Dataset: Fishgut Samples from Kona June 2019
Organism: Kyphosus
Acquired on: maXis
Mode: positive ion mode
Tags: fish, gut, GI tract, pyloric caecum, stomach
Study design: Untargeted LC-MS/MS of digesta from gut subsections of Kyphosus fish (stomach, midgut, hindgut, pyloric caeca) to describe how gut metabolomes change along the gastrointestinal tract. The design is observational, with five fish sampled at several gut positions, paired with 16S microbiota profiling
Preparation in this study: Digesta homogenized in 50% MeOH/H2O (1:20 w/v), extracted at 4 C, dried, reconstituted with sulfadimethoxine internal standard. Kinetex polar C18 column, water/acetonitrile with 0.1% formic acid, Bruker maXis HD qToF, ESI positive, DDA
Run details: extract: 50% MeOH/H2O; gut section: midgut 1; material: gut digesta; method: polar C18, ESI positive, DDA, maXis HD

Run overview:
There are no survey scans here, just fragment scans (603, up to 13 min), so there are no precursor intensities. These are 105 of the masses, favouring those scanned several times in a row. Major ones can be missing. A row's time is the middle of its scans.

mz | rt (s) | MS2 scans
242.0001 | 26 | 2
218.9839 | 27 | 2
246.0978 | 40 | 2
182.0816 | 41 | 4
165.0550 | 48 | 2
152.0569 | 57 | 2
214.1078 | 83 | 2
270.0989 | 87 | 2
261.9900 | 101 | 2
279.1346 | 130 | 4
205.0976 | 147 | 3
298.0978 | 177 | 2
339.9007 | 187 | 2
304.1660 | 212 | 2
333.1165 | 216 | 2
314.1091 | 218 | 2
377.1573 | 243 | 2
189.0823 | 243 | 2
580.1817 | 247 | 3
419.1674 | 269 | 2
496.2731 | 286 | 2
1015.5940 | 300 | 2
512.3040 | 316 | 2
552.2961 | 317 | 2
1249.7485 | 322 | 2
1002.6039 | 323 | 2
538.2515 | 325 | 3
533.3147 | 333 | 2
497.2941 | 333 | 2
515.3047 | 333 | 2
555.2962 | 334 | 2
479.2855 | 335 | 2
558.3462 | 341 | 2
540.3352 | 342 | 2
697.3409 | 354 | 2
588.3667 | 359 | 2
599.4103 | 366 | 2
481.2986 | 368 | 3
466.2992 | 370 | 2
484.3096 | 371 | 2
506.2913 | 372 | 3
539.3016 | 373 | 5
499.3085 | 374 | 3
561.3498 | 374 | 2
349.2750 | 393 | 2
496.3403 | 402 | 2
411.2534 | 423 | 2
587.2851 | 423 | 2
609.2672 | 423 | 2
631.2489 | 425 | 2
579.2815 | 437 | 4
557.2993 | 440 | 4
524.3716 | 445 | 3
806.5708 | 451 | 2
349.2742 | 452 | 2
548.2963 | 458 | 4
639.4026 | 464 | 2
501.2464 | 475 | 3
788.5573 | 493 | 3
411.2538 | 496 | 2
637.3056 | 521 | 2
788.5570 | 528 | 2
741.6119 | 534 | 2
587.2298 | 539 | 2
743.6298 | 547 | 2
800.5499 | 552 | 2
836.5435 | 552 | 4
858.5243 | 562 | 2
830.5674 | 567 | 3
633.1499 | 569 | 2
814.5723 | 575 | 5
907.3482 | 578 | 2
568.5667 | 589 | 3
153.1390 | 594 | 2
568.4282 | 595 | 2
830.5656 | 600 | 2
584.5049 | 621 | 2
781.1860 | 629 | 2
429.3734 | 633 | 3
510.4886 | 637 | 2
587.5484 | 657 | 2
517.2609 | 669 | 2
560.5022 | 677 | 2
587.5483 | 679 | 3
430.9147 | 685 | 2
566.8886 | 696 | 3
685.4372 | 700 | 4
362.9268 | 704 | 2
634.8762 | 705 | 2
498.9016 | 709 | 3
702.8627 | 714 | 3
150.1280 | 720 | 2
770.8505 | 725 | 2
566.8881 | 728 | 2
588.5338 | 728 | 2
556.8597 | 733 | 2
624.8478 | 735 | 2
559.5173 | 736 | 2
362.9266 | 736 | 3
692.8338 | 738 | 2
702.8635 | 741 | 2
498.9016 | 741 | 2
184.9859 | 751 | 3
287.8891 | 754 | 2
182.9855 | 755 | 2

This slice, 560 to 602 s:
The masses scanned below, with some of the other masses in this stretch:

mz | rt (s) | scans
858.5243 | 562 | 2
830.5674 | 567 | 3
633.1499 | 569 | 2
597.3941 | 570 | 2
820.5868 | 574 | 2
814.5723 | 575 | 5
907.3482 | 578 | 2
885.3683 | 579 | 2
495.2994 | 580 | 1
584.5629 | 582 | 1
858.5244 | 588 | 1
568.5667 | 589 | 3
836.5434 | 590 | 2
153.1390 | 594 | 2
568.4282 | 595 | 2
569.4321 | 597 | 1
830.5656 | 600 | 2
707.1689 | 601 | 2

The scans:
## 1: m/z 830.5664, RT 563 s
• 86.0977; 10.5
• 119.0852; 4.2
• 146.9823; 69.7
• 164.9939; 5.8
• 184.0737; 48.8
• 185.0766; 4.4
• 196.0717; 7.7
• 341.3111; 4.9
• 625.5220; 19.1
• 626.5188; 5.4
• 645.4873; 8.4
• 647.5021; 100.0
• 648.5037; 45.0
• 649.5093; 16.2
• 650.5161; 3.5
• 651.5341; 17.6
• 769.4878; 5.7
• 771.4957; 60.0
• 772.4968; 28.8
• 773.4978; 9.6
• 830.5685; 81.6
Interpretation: Probably PC 38:5, C46H82NO8P, as [M+Na]+. A better scan would help confirm this. Confidence 0.87.
Fragment ions:
  771.4957 C43H73NaO8P+ loss of C3H9N
  625.5220 C41H69O4+
  146.9823 C2H5NaO4P+
  119.0852 C9H11+

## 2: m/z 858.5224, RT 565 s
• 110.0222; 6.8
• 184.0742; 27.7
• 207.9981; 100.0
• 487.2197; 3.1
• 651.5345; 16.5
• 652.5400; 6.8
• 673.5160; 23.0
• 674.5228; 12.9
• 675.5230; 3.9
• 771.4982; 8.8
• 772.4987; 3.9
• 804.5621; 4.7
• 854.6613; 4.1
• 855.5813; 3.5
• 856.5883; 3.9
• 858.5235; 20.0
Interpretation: Ion C46H78NNaO10P+, likely [M+Na]+ of C46H78NO10P; structure open. Confidence 0.91. Class: Glycerophospholipids.
Fragment ions:
  858.5235 C46H78NNaO10P+ (precursor)
  207.9981 C3H8NNaO6P+
  110.0222 C3H5NNaO2+

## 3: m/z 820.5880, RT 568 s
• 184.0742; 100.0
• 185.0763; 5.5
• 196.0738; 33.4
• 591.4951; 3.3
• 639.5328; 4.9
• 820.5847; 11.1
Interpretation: Level 4: C47H83NO8P+.
Fragment ions:
  820.5847 C47H83NO8P+ (precursor)
  196.0738 C6H15NO4P+
  184.0742 C5H15NO4P+

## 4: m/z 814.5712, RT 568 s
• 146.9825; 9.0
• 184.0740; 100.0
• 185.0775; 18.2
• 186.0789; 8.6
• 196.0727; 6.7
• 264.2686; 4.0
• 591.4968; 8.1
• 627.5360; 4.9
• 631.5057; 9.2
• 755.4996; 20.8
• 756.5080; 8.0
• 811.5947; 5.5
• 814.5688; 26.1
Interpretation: Ion formula probably C46H82NNaO7P+. Confidence 0.68. Class: Glycerophospholipids.
Fragment ions:
  814.5688 C46H82NNaO7P+ (precursor)
  755.4996 C43H73NaO7P+ loss of C3H9N
  264.2686 C18H34N+
  146.9825 C2H5NaO4P+

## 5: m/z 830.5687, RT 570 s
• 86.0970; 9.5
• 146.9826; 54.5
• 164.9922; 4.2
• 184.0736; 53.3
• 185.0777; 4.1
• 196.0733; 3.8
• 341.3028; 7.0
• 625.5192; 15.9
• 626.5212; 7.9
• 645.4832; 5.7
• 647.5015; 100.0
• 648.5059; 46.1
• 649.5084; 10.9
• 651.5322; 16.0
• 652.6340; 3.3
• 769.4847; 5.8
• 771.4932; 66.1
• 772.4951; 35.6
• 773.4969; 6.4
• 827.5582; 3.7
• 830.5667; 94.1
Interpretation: [M+Na]+ of PC 38:5, C46H82NO8P. Confidence 0.93.
Fragment ions:
  830.5667 C46H82NNaO8P+ (precursor)
  771.4932 C43H73NaO8P+ loss of C3H9N
  164.9922 C2H7NaO5P+
  146.9826 C2H5NaO4P+
  86.0970 C5H12N+

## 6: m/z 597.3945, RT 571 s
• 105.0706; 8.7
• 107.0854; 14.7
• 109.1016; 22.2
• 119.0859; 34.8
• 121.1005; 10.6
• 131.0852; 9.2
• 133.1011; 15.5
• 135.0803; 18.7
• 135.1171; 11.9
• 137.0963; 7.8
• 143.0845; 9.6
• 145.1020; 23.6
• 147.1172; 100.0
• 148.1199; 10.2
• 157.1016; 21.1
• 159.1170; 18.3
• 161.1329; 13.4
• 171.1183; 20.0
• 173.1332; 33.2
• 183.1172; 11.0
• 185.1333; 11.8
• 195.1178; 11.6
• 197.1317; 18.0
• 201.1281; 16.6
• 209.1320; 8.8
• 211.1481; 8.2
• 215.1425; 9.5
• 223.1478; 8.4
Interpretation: The ion is C40H53O4+. Confidence 1.00. Class: Prenol lipids.
Fragment ions:
  223.1478 C17H19+
  215.1425 C15H19O+
  211.1481 C16H19+
  209.1320 C16H17+
  201.1281 C14H17O+
  197.1317 C15H17+
  195.1178 C15H15+
  185.1333 C14H17+
  183.1172 C14H15+
  173.1332 C13H17+
  161.1329 C12H17+
  159.1170 C12H15+
  157.1016 C12H13+
  147.1172 C11H15+
  145.1020 C11H13+
  137.0963 C9H13O+
  135.1171 C10H15+
  135.0803 C9H11O+
  133.1011 C10H13+
  131.0852 C10H11+
  121.1005 C9H13+
  119.0859 C9H11+
  109.1016 C8H13+
  107.0854 C8H11+
  105.0706 C8H9+

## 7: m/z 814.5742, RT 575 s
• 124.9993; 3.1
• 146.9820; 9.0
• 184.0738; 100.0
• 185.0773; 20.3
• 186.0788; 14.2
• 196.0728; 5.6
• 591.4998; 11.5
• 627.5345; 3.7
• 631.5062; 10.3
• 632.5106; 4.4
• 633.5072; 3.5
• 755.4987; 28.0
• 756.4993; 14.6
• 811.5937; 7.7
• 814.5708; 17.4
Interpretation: Ion formula probably C46H82NNaO7P+. Confidence 0.68. Class: Glycerophospholipids.
Fragment ions:
  814.5708 C46H82NNaO7P+ (precursor)
  756.4993 C42H72NNaO7P+ loss of C4H10
  755.4987 C43H73NaO7P+ loss of C3H9N
  146.9820 C2H5NaO4P+

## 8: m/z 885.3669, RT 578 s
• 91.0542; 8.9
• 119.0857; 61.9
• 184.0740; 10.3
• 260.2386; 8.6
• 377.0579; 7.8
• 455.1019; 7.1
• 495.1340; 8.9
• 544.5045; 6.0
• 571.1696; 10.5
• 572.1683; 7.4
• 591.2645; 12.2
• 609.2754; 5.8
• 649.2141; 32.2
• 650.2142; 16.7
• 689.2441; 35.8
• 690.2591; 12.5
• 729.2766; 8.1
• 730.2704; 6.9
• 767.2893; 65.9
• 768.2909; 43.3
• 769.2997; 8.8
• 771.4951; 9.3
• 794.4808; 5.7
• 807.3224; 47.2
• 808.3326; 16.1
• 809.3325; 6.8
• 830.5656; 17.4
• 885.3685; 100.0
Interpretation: Tentatively CC(C)(c1ccccc1)c1ccc(OP2(=O)OCC3(CO2)COP(=O)(Oc2ccc(C(C)(C)c4ccccc4)cc2C(C)(C)c2ccccc2)OC3)c(C(C)(C)c2ccccc2)c1 (C53H58O8P2, [M+H]+). Confidence 0.52.
Fragment ions:
  885.3685 C53H59O8P2+ (precursor)
  808.3326 C47H54O8P2+•
  807.3224 C47H53O8P2+ loss of C6H6
  769.2997 C51H47O3P2+
  768.2909 C51H46O3P2+•
  729.2766 C41H47O8P2+
  650.2142 C42H36O3P2+•
  572.1683 C36H30O3P2+•
  571.1696 C36H28O5P+
  119.0857 C9H11+
  91.0542 C7H7+
Possible structures for C53H58O8P2 [M+H]+ (probability):
  CC(C)(c1ccccc1)c1ccc(OP2(=O)OCC3(CO2)COP(=O)(Oc2ccc(C(C)(C)c4ccccc4)cc2C(C)(C)c2ccccc2)OC3)c(C(C)(C)c2ccccc2)c1, p=0.52
  other, p=0.48

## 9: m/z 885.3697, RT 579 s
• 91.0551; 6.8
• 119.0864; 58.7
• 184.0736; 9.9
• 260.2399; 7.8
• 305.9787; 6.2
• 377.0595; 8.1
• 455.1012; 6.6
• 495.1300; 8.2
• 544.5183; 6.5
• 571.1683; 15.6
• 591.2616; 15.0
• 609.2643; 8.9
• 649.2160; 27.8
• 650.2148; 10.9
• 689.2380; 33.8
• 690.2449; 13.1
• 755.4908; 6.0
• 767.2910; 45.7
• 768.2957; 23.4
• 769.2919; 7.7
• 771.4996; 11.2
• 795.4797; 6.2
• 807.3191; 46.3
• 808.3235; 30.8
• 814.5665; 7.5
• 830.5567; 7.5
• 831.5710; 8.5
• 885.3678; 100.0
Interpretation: Tentatively CC(C)(c1ccccc1)c1ccc(OP2(=O)OCC3(CO2)COP(=O)(Oc2ccc(C(C)(C)c4ccccc4)cc2C(C)(C)c2ccccc2)OC3)c(C(C)(C)c2ccccc2)c1 (C53H58O8P2, [M+H]+). Confidence 0.52.
Fragment ions:
  885.3678 C53H59O8P2+ (precursor)
  807.3191 C47H53O8P2+ loss of C6H6
  690.2449 C45H40O3P2+•
  650.2148 C42H36O3P2+•
  495.1300 C30H25O3P2+
  119.0864 C9H11+
  91.0551 C7H7+
Possible structures for C53H58O8P2 [M+H]+ (probability):
  CC(C)(c1ccccc1)c1ccc(OP2(=O)OCC3(CO2)COP(=O)(Oc2ccc(C(C)(C)c4ccccc4)cc2C(C)(C)c2ccccc2)OC3)c(C(C)(C)c2ccccc2)c1, p=0.52
  other, p=0.48

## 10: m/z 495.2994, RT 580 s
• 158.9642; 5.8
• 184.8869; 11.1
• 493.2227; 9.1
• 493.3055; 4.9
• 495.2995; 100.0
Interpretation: Ion formula probably C33H39N2O2+. A better scan would help confirm this.

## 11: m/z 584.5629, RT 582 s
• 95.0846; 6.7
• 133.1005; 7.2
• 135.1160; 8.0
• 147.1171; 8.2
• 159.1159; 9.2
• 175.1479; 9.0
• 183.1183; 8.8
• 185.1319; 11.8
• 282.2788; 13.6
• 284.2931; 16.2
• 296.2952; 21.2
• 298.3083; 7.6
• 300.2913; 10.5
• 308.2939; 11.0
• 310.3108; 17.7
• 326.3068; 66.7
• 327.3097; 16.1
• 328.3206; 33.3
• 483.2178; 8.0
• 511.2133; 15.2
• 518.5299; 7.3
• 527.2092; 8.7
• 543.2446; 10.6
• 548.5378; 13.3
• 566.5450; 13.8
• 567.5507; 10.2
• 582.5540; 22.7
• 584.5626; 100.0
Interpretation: Ion C36H74NO4+, likely [M+H]+ of C36H73NO4; structure open. Confidence 0.92.
Fragment ions:
  584.5626 C36H74NO4+ (precursor)
  548.5378 C36H70NO2+ loss of 2 H2O
  518.5299 C35H68NO+
  328.3206 C20H42NO2+
  326.3068 C20H40NO2+
  310.3108 C20H40NO+
  308.2939 C20H38NO+
  300.2913 C18H38NO2+
  296.2952 C19H38NO+
  282.2788 C18H36NO+
  185.1319 C14H17+
  175.1479 C13H19+
  147.1171 C11H15+
  133.1005 C10H13+

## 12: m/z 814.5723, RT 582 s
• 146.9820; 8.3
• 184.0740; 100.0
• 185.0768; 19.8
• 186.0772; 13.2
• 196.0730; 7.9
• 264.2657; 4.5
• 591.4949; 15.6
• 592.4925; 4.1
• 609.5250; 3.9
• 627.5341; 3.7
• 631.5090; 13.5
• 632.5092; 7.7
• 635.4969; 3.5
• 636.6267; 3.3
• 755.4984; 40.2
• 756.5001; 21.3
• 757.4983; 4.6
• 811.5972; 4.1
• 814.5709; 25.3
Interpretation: Ion formula probably C46H82NNaO7P+. Confidence 0.68. Class: Glycerophospholipids.
Fragment ions:
  814.5709 C46H82NNaO7P+ (precursor)
  755.4984 C43H73NaO7P+ loss of C3H9N
  264.2657 C16H35NNa+
  146.9820 C2H5NaO4P+

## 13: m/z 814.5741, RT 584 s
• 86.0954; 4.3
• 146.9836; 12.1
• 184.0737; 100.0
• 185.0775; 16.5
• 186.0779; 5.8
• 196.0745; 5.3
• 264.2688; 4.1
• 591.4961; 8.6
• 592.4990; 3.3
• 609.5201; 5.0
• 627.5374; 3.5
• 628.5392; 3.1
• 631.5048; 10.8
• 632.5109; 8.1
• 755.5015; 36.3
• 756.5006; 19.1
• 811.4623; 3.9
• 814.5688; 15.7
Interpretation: Ion formula probably C46H82NNaO7P+. Confidence 0.68. Class: Glycerophospholipids.
Fragment ions:
  755.5015 C43H73NaO7P+ loss of C3H9N
  264.2688 C18H34N+
  146.9836 C4H4O4P+

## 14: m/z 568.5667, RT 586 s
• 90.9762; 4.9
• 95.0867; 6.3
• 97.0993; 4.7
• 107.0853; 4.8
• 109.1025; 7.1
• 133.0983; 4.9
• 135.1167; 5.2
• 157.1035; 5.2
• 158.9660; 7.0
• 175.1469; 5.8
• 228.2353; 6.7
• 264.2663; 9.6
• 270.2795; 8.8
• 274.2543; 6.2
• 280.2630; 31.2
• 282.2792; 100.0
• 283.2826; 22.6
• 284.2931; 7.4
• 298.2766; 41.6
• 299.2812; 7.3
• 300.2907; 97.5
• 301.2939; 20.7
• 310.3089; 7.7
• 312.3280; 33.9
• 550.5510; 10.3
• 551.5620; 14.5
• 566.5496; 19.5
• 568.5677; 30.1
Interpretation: The ion is C36H74NO3+. Confidence 0.92.
Fragment ions:
  568.5677 C36H74NO3+ (precursor)
  312.3280 C20H42NO+
  300.2907 C18H38NO2+
  282.2792 C18H36NO+
  280.2630 C18H34NO+
  274.2543 C19H32N+
  270.2795 C17H36NO+
  135.1167 C10H15+
  107.0853 C8H11+

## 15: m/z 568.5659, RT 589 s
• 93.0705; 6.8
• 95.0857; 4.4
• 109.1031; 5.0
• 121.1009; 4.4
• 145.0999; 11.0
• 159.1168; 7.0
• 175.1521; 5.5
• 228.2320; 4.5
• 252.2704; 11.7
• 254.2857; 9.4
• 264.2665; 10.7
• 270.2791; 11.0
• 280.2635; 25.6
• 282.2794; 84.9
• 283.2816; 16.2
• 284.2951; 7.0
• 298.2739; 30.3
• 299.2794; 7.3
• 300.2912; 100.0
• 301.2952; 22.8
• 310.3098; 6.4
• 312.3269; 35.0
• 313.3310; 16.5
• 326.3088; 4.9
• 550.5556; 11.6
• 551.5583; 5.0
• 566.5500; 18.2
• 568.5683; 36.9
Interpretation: The ion is C36H74NO3+. Confidence 0.92.
Fragment ions:
  568.5683 C36H74NO3+ (precursor)
  550.5556 C36H72NO2+ loss of H2O
  312.3269 C20H42NO+
  310.3098 C20H40NO+
  300.2912 C18H38NO2+
  298.2739 C18H36NO2+
  284.2951 C18H38NO+
  282.2794 C18H36NO+
  280.2635 C18H34NO+
  270.2791 C17H36NO+
  254.2857 C17H36N+
  252.2704 C17H34N+
  228.2320 C14H30NO+
  159.1168 C12H15+
  121.1009 C9H13+
  95.0857 C7H11+
  93.0705 C7H9+

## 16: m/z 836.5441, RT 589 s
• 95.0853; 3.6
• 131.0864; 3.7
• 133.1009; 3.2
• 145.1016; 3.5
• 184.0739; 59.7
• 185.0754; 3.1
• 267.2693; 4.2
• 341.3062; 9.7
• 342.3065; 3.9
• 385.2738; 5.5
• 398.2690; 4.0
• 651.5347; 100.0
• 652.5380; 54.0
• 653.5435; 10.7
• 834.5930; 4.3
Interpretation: PS 40:6, C46H78NO10P, [M+H]+; phosphatidylserine by its class-specific fragments. Only the total of carbons and double bonds is known.
Fragment ions:
  341.3062 C21H41O3+
  267.2693 C18H35O+

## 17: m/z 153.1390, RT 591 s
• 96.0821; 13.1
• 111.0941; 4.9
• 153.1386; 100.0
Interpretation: Ion formula probably C9H17N2+. A better scan would help confirm this.

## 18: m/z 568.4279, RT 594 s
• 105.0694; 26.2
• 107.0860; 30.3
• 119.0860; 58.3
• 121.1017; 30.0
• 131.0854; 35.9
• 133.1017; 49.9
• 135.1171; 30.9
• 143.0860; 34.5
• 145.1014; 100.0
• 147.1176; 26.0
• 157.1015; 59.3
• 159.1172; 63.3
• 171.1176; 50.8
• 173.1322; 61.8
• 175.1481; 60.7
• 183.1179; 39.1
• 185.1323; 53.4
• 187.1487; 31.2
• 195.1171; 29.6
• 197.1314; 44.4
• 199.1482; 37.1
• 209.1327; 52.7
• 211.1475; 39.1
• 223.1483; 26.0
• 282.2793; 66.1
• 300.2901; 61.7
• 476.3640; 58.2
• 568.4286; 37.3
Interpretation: By mass alone: 173.1322 C13H17+, 171.1176 C13H15+, 159.1172 C12H15+, 157.1015 C12H13+, 147.1176 C11H15+, 145.1014 C11H13+, 143.0860 C11H11+, 135.1171 C10H15+, 133.1017 C10H13+, 131.0854 C10H11+, 121.1017 C9H13+, 119.0860 C9H11+, 107.0860 C8H11+, 105.0694 C8H9+. Ranked ion formulas (unconfirmed): C36H59NO2P+ 0.12.

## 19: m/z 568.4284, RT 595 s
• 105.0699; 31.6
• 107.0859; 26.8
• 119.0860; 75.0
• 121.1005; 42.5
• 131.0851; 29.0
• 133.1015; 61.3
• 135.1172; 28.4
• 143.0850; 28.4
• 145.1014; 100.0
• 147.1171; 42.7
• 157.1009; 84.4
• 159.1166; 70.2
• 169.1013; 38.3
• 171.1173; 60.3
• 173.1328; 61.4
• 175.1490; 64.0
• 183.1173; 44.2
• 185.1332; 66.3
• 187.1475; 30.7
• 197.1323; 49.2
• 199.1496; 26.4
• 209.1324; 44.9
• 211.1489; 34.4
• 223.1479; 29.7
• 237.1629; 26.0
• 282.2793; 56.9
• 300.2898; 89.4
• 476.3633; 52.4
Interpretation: By mass alone: 173.1328 C13H17+, 171.1173 C13H15+, 169.1013 C13H13+, 159.1166 C12H15+, 157.1009 C12H13+, 147.1171 C11H15+, 145.1014 C11H13+, 143.0850 C11H11+, 135.1172 C10H15+, 133.1015 C10H13+, 131.0851 C10H11+, 121.1005 C9H13+, 119.0860 C9H11+, 107.0859 C8H11+, 105.0699 C8H9+. Ranked ion formulas (unconfirmed): C36H59NO2P+ 0.11.

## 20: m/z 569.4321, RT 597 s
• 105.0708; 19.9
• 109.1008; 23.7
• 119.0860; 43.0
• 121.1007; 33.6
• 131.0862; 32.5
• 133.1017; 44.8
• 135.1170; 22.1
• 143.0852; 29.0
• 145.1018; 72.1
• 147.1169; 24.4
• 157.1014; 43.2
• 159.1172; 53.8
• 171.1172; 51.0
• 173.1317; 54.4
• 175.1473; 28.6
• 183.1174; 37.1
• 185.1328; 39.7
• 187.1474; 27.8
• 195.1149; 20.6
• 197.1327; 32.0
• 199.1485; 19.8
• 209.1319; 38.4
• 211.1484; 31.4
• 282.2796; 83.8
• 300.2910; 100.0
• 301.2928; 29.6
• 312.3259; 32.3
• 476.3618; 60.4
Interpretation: By mass alone: 171.1172 C13H15+, 159.1172 C12H15+, 157.1014 C12H13+, 147.1169 C11H15+, 145.1018 C11H13+, 143.0852 C11H11+, 135.1170 C10H15+, 133.1017 C10H13+, 131.0862 C10H11+, 121.1007 C9H13+, 119.0860 C9H11+, 109.1008 C8H13+, 105.0708 C8H9+. Ranked ion formulas (unconfirmed): C35H57N2O4+ 0.33.

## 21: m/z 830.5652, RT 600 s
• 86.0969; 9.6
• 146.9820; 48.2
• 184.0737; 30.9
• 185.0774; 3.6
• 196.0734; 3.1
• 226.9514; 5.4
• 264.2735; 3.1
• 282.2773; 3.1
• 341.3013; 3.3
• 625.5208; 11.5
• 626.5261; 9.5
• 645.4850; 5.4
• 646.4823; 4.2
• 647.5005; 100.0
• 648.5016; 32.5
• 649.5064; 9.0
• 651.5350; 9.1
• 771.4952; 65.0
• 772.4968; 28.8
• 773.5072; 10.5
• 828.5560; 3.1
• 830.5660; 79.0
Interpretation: [M+Na]+ of PC 38:5, C46H82NO8P. Confidence 0.93.
Fragment ions:
  830.5660 C46H82NNaO8P+ (precursor)
  773.5072 C43H75NaO8P+ loss of C3H7N
  771.4952 C43H73NaO8P+ loss of C3H9N
  146.9820 C2H5NaO4P+
  86.0969 C5H12N+

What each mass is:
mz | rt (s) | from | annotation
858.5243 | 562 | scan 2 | probably C46H78NO10P [M+Na]+
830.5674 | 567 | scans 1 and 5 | likely PC 38:5, C46H82NO8P [M+Na]+
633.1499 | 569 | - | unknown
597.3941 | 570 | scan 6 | C40H53O4+
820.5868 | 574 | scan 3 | C47H83NO8P+
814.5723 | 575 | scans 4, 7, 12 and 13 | tentatively C46H82NNaO7P+
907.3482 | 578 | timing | probably [M+Na]+ of the molecule that gives 885.3683 (C53H58O8P2), usually a lab contaminant
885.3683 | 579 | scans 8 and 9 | tentatively CC(C)(c1ccccc1)c1ccc(OP2(=O)OCC3(CO2)COP(=O)(Oc2ccc(C(C)(C)c4ccccc4)cc2C(C)(C)c2ccccc2)OC3)c(C(C)(C)c2ccccc2)c1, C53H58O8P2 [M+H]+, usually a lab contaminant
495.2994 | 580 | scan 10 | tentatively C33H39N2O2+
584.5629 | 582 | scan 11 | probably C36H73NO4 [M+H]+
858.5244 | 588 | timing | probably [M+Na]+ of the molecule that gives 836.5434 (PS 40:6)
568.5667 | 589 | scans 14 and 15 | C36H74NO3+
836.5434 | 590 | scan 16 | PS 40:6, C46H78NO10P [M+H]+
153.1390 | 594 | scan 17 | tentatively C9H17N2+
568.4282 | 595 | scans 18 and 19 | unknown
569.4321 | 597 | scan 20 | unknown
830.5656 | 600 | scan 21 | PC 38:5, C46H82NO8P [M+Na]+
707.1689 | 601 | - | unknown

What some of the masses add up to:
- At 579 s, 2 masses probably come from one molecule, tentatively CC(C)(c1ccccc1)c1ccc(OP2(=O)OCC3(CO2)COP(=O)(Oc2ccc(C(C)(C)c4ccccc4)cc2C(C)(C)c2ccccc2)OC3)c(C(C)(C)c2ccccc2)c1 (C53H58O8P2), usually a lab contaminant: 885.3683 [M+H]+ and 907.3482 [M+Na]+.
- At 590 s, 2 masses probably come from one molecule, PS 40:6 (C46H78NO10P): 836.5434 [M+H]+ and 858.5244 [M+Na]+.